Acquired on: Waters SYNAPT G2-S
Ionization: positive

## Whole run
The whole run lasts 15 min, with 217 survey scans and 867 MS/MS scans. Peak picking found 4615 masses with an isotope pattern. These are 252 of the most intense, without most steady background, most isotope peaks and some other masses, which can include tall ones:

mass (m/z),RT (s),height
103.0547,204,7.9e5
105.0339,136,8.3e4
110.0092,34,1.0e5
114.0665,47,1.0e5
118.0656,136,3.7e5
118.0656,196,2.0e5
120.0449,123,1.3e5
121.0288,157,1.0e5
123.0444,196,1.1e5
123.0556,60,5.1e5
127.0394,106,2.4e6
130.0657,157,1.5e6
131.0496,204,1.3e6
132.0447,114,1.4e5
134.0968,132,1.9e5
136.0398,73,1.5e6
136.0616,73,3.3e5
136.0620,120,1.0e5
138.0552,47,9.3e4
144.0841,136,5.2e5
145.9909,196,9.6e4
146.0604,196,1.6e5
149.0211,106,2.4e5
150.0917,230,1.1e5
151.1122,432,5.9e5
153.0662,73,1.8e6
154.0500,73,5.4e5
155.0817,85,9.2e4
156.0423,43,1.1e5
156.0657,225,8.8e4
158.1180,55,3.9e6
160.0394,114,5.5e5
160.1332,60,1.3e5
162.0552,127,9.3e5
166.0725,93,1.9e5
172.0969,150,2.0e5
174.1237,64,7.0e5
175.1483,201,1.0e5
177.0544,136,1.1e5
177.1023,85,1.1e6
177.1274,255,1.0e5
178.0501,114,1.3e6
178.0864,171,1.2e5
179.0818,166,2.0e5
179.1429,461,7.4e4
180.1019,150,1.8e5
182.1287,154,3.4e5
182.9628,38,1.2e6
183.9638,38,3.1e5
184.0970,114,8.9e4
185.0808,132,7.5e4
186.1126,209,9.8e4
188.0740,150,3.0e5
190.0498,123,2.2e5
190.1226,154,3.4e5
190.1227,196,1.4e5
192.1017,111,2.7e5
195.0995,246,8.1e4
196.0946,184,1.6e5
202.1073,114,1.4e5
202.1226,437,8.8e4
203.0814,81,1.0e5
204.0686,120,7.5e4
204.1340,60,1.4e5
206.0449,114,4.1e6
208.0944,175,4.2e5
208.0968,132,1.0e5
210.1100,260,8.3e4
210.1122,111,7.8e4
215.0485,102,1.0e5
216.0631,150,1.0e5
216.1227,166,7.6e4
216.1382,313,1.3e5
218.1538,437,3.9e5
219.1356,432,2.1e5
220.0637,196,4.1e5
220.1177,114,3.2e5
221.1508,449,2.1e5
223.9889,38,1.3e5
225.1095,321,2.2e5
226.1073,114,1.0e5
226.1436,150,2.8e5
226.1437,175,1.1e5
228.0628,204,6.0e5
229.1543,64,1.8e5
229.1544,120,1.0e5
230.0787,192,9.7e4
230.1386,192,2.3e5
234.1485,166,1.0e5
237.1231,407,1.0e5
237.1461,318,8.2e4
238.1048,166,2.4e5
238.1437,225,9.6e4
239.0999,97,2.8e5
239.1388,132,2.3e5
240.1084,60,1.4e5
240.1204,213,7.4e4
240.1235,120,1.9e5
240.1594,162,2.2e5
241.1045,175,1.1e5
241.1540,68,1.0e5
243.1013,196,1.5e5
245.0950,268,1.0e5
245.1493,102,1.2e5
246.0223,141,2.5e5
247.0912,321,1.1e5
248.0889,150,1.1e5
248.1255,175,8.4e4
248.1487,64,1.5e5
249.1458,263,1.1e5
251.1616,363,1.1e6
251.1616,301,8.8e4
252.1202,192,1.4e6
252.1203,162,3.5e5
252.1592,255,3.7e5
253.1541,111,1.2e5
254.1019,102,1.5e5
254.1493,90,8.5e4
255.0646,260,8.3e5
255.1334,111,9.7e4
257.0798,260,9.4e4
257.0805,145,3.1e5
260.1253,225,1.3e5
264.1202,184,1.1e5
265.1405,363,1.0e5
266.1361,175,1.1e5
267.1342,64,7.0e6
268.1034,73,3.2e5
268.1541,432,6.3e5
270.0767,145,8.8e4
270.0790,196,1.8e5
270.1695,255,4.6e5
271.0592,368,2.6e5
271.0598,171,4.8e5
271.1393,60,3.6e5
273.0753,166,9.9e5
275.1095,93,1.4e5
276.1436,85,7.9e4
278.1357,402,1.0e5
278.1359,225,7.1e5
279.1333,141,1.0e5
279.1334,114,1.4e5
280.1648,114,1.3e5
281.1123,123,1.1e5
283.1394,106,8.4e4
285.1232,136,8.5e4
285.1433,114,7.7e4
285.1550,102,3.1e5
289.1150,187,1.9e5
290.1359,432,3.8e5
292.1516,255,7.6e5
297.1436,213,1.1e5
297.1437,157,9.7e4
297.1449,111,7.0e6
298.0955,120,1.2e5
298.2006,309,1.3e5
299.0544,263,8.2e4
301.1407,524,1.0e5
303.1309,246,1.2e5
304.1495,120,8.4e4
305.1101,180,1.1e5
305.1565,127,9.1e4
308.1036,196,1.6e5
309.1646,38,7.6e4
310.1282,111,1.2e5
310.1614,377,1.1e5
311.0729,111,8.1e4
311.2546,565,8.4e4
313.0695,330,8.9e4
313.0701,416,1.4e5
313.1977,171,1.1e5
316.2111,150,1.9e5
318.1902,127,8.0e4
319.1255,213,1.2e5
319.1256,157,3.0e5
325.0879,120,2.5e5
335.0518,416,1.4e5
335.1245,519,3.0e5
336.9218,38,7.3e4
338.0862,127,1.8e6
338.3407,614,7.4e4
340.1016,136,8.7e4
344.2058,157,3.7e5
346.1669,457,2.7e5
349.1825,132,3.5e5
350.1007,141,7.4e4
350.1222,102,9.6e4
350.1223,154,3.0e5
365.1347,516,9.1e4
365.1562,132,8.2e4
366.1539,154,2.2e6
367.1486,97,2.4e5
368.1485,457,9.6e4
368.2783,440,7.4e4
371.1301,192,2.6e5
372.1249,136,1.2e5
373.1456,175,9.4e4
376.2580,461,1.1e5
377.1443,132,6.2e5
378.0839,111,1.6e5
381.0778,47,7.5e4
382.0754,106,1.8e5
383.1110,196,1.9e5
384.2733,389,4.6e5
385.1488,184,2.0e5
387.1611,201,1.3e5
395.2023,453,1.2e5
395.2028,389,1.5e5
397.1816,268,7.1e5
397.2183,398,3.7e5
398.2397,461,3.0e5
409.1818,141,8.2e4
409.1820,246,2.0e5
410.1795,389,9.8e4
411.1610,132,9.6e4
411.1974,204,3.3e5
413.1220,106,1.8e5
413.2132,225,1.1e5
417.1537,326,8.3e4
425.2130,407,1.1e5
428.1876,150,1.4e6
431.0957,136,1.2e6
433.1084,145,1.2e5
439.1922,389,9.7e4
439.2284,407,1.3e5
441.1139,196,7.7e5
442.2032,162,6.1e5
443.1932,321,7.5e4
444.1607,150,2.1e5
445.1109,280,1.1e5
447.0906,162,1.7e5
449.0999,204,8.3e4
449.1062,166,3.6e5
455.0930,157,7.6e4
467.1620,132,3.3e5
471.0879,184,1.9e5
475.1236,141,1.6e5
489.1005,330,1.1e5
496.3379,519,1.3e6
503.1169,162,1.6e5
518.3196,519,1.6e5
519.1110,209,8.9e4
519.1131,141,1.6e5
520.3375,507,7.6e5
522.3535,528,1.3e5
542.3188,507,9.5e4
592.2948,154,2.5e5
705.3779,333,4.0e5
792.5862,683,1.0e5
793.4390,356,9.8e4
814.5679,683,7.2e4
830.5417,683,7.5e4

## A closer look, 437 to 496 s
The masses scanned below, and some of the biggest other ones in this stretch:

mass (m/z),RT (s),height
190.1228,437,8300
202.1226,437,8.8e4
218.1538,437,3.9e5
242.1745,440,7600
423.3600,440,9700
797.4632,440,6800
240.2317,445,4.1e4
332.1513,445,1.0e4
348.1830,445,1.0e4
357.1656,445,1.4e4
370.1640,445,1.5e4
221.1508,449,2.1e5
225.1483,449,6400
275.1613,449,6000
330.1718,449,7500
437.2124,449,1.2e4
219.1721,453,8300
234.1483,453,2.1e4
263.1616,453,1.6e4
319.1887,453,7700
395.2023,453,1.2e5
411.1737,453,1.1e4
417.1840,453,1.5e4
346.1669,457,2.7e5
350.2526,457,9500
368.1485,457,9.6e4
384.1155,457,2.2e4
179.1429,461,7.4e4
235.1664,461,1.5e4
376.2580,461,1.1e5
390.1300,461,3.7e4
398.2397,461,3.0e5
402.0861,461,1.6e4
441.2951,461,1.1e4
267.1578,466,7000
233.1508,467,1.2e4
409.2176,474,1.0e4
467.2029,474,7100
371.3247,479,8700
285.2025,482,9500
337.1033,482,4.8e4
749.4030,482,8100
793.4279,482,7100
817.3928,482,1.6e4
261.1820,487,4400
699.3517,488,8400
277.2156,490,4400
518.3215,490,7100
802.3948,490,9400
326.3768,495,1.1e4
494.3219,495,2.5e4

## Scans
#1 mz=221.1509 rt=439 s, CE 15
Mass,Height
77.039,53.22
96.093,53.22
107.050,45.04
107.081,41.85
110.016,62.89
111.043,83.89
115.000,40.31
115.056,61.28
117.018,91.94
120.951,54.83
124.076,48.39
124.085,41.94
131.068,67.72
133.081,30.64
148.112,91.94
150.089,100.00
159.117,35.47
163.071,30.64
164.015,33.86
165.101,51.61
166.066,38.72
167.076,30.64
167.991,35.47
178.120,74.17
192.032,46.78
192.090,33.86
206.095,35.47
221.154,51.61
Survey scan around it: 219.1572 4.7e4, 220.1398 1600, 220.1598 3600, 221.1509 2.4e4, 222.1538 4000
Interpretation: No confident formula. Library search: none.

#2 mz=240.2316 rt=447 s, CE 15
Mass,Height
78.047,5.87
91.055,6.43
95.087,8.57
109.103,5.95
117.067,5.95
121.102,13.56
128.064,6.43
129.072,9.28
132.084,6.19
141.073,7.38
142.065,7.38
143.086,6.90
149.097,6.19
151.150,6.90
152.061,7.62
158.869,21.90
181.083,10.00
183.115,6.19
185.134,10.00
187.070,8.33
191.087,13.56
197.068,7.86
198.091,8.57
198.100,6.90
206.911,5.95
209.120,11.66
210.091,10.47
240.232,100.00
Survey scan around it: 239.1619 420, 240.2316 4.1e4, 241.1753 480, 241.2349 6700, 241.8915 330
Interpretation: The ion is C15H30NO+. May be an in-source fragment.

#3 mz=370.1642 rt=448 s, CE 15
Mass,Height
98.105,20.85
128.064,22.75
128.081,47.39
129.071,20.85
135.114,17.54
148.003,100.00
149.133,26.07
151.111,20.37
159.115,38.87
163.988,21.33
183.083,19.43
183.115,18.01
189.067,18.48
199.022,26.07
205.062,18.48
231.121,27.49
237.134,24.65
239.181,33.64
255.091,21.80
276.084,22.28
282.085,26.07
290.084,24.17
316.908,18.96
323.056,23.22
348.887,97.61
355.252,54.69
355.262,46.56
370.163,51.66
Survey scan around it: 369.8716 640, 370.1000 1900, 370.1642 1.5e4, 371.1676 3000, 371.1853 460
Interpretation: Fragments with one fitting formula: 149.133 C11H17+, 129.071 C10H9+. No confident formula. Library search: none.

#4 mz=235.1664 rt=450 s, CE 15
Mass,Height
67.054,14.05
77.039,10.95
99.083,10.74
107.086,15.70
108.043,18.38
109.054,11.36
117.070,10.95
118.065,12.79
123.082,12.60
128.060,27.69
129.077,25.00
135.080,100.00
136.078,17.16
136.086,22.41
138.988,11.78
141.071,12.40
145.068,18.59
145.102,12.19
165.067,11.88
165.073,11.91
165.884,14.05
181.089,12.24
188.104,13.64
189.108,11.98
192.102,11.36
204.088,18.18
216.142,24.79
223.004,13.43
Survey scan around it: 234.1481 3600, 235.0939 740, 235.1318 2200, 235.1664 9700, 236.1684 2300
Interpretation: Fragments with one fitting formula: 67.054 C5H7+. No confident formula. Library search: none.

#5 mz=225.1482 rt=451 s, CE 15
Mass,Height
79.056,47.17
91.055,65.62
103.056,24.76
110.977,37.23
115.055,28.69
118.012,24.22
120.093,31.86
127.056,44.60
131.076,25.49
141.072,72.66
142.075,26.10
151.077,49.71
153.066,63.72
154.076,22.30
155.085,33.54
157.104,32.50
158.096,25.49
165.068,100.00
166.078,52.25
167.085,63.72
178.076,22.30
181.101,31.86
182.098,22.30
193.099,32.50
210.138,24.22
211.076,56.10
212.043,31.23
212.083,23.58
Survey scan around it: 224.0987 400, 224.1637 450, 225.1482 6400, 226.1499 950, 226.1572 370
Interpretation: Ion formula probably C13H21O3+. This spectrum alone may not be enough to confirm it. Much of the strong signal is not assigned to this ion. The spectrum may be mixed.

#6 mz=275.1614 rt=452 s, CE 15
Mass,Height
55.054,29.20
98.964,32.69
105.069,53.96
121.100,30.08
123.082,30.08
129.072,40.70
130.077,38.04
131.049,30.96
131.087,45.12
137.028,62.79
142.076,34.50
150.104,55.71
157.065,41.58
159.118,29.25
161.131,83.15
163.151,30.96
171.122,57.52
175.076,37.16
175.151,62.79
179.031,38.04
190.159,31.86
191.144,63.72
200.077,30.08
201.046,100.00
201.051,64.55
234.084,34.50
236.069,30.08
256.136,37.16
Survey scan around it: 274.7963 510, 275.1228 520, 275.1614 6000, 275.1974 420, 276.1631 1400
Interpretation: Fragments with one fitting formula: 55.054 C4H7+. No confident formula. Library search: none. The spectrum may be mixed.

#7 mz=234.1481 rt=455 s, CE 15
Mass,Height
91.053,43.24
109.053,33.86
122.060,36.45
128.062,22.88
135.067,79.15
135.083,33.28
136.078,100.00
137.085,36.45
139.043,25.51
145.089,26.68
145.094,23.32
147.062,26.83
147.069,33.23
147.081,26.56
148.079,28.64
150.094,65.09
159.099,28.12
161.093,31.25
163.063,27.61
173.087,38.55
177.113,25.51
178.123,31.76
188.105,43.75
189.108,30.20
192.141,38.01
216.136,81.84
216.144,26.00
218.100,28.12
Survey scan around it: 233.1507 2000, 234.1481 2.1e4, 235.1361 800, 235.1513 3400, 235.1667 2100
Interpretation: Ion formula probably C14H20NO2+. A better scan would help confirm this. Much of the strong signal is not assigned to this ion.

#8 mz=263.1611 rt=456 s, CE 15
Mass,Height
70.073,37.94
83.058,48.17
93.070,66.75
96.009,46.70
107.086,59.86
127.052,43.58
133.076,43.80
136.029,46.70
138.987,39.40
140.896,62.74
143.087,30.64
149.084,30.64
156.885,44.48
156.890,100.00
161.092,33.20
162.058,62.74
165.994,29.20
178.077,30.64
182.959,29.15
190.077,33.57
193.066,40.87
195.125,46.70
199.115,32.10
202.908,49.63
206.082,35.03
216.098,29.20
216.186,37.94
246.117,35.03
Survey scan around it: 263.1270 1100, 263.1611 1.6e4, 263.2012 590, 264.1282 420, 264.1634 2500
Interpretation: Fragments with one fitting formula: 143.087 C11H11+, 107.086 C8H11+, 93.070 C7H9+. No confident formula. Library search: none.

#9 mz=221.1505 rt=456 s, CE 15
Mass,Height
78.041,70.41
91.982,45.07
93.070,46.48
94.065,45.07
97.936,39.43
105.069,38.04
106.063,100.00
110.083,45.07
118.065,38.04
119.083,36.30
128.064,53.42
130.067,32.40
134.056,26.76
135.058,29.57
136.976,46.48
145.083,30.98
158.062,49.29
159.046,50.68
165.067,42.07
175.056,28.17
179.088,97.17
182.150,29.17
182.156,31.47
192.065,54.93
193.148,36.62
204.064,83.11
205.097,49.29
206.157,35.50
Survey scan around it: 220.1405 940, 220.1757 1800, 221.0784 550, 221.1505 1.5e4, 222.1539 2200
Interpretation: No confident formula. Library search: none.

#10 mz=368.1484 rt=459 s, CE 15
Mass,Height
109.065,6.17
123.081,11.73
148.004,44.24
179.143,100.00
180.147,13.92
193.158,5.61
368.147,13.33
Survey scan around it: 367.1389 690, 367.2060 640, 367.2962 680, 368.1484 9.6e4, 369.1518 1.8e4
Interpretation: Ion C16H27NNaO5S+, likely [M+Na]+ of C16H27NO5S; structure open. Another ion of the same compound would help confirm this.
Peak assignments: m/z 368.147 C16H27NNaO5S+ precursor; m/z 179.143 C12H19O+; m/z 123.081 C8H11O+; m/z 109.065 C7H9O+

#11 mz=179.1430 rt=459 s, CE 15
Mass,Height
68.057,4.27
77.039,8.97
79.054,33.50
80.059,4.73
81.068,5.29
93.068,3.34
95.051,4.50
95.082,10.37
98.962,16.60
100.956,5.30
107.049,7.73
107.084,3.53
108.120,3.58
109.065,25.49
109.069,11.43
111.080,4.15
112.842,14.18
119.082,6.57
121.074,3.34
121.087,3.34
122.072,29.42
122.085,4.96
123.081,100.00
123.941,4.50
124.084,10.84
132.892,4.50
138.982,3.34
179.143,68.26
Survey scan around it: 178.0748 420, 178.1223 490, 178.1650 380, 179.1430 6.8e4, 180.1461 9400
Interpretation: Appears at about the same time as scan 10, which has this ion among its fragments, so it may be a piece formed before the scan. From this scan alone: Ion C12H19O+, likely [M+H]+ of C12H18O; structure open.
Peak assignments: m/z 179.143 C12H19O+ precursor; m/z 123.081 C8H11O+; m/z 111.080 C7H11O+; m/z 109.065 C7H9O+; m/z 107.049 C7H7O+; m/z 79.054 C6H7+; m/z 77.039 C6H5+
Chance of each structure for C12H18O [M+H]+: 0.06 3-(4-methylpent-3-enyl)cyclohex-2-en-1-one, CC(C)=CCCC1=CC(=O)CCC1; 0.04 7-Isopropyl-5-methylbicyclo[2.2.2]oct-5-en-2-one, CC1=CC2C(=O)CC1CC2C(C)C; 0.04 3-methyl-2-pent-3-enylcyclohex-2-en-1-one, CC=CCCC1=C(C)CCCC1=O; 0.86 not listed

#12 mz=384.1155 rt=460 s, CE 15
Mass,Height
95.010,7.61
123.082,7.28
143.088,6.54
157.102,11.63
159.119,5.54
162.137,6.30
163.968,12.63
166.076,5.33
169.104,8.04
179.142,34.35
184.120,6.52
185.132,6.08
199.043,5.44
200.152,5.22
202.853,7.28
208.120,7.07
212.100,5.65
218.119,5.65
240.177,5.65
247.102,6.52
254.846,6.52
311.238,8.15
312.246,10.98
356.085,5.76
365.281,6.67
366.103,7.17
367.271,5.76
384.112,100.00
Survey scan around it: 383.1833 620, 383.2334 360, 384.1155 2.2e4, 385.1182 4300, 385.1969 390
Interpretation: Precursor loses H2O to 366.103, C2H4 to 356.085. Fragments with one fitting formula: 157.102 C12H13+, 123.082 C8H11O+. No confident formula. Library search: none.

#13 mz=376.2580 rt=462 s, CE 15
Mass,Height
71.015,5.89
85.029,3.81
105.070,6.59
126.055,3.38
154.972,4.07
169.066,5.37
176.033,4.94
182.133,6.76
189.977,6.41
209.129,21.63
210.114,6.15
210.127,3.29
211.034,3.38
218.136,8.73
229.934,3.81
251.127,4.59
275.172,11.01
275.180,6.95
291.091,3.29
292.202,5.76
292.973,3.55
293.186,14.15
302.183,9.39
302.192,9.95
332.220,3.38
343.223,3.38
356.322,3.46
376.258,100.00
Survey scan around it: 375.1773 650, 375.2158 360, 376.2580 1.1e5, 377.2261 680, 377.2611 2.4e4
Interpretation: The ion is C21H34N3O3+. A better scan would help confirm this.

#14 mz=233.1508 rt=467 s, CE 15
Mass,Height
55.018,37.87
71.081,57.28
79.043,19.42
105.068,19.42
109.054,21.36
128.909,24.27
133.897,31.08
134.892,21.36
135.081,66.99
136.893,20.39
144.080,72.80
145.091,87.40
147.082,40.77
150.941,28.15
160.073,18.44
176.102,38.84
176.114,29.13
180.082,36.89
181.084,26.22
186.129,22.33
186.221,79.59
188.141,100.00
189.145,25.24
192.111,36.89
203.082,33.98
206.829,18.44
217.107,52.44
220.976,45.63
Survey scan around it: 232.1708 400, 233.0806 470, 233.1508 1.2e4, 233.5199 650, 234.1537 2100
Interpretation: Fragments with one fitting formula: 55.018 C3H3O+. No confident formula. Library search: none.

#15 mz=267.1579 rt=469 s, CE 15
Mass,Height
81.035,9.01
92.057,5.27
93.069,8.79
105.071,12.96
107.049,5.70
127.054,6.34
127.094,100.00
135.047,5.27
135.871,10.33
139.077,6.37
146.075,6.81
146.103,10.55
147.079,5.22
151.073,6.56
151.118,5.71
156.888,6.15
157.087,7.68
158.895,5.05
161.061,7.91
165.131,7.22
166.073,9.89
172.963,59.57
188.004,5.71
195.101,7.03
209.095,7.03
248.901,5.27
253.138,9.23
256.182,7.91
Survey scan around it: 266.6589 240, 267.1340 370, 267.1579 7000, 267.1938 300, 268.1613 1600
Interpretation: No confident formula. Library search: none.

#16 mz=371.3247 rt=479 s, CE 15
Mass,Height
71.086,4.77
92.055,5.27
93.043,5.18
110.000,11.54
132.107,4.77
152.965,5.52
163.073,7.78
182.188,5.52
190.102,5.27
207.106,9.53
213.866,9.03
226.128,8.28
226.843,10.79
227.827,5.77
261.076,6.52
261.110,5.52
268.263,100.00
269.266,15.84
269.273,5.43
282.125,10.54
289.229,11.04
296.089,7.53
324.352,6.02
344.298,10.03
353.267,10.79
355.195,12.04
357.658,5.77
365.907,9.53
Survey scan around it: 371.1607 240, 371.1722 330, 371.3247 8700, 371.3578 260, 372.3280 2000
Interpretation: The ion is C21H43N2O3+. A better scan would help confirm this.
Peak assignments: m/z 268.263 C17H34NO+; m/z 71.086 C5H11+

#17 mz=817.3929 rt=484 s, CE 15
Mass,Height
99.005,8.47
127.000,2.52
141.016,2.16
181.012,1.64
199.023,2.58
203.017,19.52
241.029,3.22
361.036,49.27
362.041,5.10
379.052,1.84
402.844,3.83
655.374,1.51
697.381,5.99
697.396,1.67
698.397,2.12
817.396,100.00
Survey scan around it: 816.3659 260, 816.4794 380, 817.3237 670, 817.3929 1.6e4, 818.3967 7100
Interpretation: [M+Na]+ of C41H62O15; a weak lead is Betavulgaroside IV, CC1(C)CCC2(C(=O)O)CCC3(C)C(=CCC4C5(C)CCC(OC6OC(C(=O)O)C(O)C(OC(OCC(=O)O)C(O)C(=O)O)C6O)C(C)(C)C5CCC43C)C2C1 or something close to it.
Peak assignments: m/z 817.396 C41H62NaO15+ precursor; m/z 141.016 C4H6NaO4+; m/z 127.000 C3H4NaO4+; m/z 99.005 C2H4NaO3+
Chance of each structure for C41H62O15 [M+Na]+: 0.40 Betavulgaroside IV, CC1(C)CCC2(C(=O)O)CCC3(C)C(=CCC4C5(C)CCC(OC6OC(C(=O)O)C(O)C(OC(OCC(=O)O)C(O)C(=O)O)C6O)C(C)(C)C5CCC43C)C2C1; 0.60 not listed

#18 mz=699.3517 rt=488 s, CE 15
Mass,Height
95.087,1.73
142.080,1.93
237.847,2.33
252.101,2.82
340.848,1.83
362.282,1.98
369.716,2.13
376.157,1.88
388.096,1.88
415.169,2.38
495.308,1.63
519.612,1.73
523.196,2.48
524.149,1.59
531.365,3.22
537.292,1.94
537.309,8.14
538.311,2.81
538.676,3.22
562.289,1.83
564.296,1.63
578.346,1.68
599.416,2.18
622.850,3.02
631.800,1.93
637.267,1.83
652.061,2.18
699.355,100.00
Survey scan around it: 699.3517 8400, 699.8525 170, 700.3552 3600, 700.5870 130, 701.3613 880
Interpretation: Fragments with one fitting formula: 95.087 C7H11+. No confident formula. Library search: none.

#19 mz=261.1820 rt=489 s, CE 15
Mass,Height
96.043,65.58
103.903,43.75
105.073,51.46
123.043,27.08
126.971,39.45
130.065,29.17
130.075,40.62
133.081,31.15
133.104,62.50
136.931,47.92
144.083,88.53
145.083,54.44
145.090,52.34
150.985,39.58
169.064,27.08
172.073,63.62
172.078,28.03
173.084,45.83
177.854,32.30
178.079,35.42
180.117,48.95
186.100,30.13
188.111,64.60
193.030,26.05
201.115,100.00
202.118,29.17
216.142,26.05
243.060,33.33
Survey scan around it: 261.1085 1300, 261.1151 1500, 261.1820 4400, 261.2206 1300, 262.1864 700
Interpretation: No confident formula. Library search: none. The spectrum may be mixed.

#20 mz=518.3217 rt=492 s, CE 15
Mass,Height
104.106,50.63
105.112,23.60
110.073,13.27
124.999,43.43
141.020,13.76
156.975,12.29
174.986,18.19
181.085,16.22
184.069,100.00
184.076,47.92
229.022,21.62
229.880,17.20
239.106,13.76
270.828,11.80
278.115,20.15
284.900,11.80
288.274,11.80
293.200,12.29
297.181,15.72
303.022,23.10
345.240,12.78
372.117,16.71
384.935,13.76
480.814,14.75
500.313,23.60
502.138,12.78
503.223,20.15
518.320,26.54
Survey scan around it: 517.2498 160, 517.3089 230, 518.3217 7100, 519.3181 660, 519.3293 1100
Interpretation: The ion is C26H49NO7P+. A better scan would help confirm this.

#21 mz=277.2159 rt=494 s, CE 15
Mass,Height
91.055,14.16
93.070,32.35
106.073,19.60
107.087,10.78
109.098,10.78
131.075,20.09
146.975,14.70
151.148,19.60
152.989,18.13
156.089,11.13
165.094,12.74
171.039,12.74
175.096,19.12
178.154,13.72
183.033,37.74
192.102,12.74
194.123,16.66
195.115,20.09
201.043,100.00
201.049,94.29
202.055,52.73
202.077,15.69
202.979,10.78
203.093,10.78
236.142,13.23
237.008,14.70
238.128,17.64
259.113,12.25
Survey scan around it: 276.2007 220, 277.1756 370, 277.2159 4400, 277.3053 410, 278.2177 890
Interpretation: Ion formula probably C18H29O2+. A better scan would help confirm this. Much of the strong signal is not assigned to this ion.

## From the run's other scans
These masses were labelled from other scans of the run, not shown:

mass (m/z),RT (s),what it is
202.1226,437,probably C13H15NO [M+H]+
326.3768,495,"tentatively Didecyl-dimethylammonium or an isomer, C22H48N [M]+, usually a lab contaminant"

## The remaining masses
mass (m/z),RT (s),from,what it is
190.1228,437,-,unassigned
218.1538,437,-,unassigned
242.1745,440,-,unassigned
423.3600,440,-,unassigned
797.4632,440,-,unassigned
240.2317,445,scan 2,probably C15H30NO+
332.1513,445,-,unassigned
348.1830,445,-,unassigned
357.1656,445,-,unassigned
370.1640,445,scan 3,unassigned
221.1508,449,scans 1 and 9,unassigned
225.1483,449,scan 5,tentatively C13H21O3+ (the spectrum may be mixed)
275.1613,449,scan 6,unassigned
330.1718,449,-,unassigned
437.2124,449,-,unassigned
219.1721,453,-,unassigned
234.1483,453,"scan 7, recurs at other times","tentatively C14H20NO2+ (the spectrum may be mixed) (perhaps background, or a peak's tail)"
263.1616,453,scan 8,unassigned
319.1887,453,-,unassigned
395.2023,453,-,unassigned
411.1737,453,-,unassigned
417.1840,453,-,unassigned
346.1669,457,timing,probably [M+H]+ of the molecule that gives 368.1485 (C16H27NO5S)
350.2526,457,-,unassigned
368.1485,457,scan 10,probably C16H27NO5S [M+Na]+
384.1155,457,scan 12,unassigned
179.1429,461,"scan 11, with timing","C12H19O+, probably an in-source fragment of the molecule that gives 368.1485 (C16H27NO5S)"
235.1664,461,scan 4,unassigned
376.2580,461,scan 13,probably C21H34N3O3+
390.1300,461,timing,probably [M+2Na-H]+ of the molecule that gives 368.1485 (C16H27NO5S)
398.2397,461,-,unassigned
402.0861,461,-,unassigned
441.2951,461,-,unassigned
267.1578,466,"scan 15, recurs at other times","unassigned (perhaps background, or a peak's tail)"
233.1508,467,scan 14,unassigned
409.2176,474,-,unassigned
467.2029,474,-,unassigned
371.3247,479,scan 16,probably C21H43N2O3+
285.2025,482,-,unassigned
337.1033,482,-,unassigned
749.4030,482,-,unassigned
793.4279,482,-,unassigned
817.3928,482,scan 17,"tentatively Betavulgaroside IV or an isomer, C41H62O15 [M+Na]+"
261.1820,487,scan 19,unassigned
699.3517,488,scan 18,unassigned
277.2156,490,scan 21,tentatively C18H29O2+ (the spectrum may be mixed)
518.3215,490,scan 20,probably C26H49NO7P+
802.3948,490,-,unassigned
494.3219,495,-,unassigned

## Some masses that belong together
- At 457 s, 4 masses probably come from one molecule, C16H27NO5S: 368.1485 [M+Na]+, 346.1669 [M+H]+, 390.1300 [M+2Na-H]+ and 179.1429 fragment.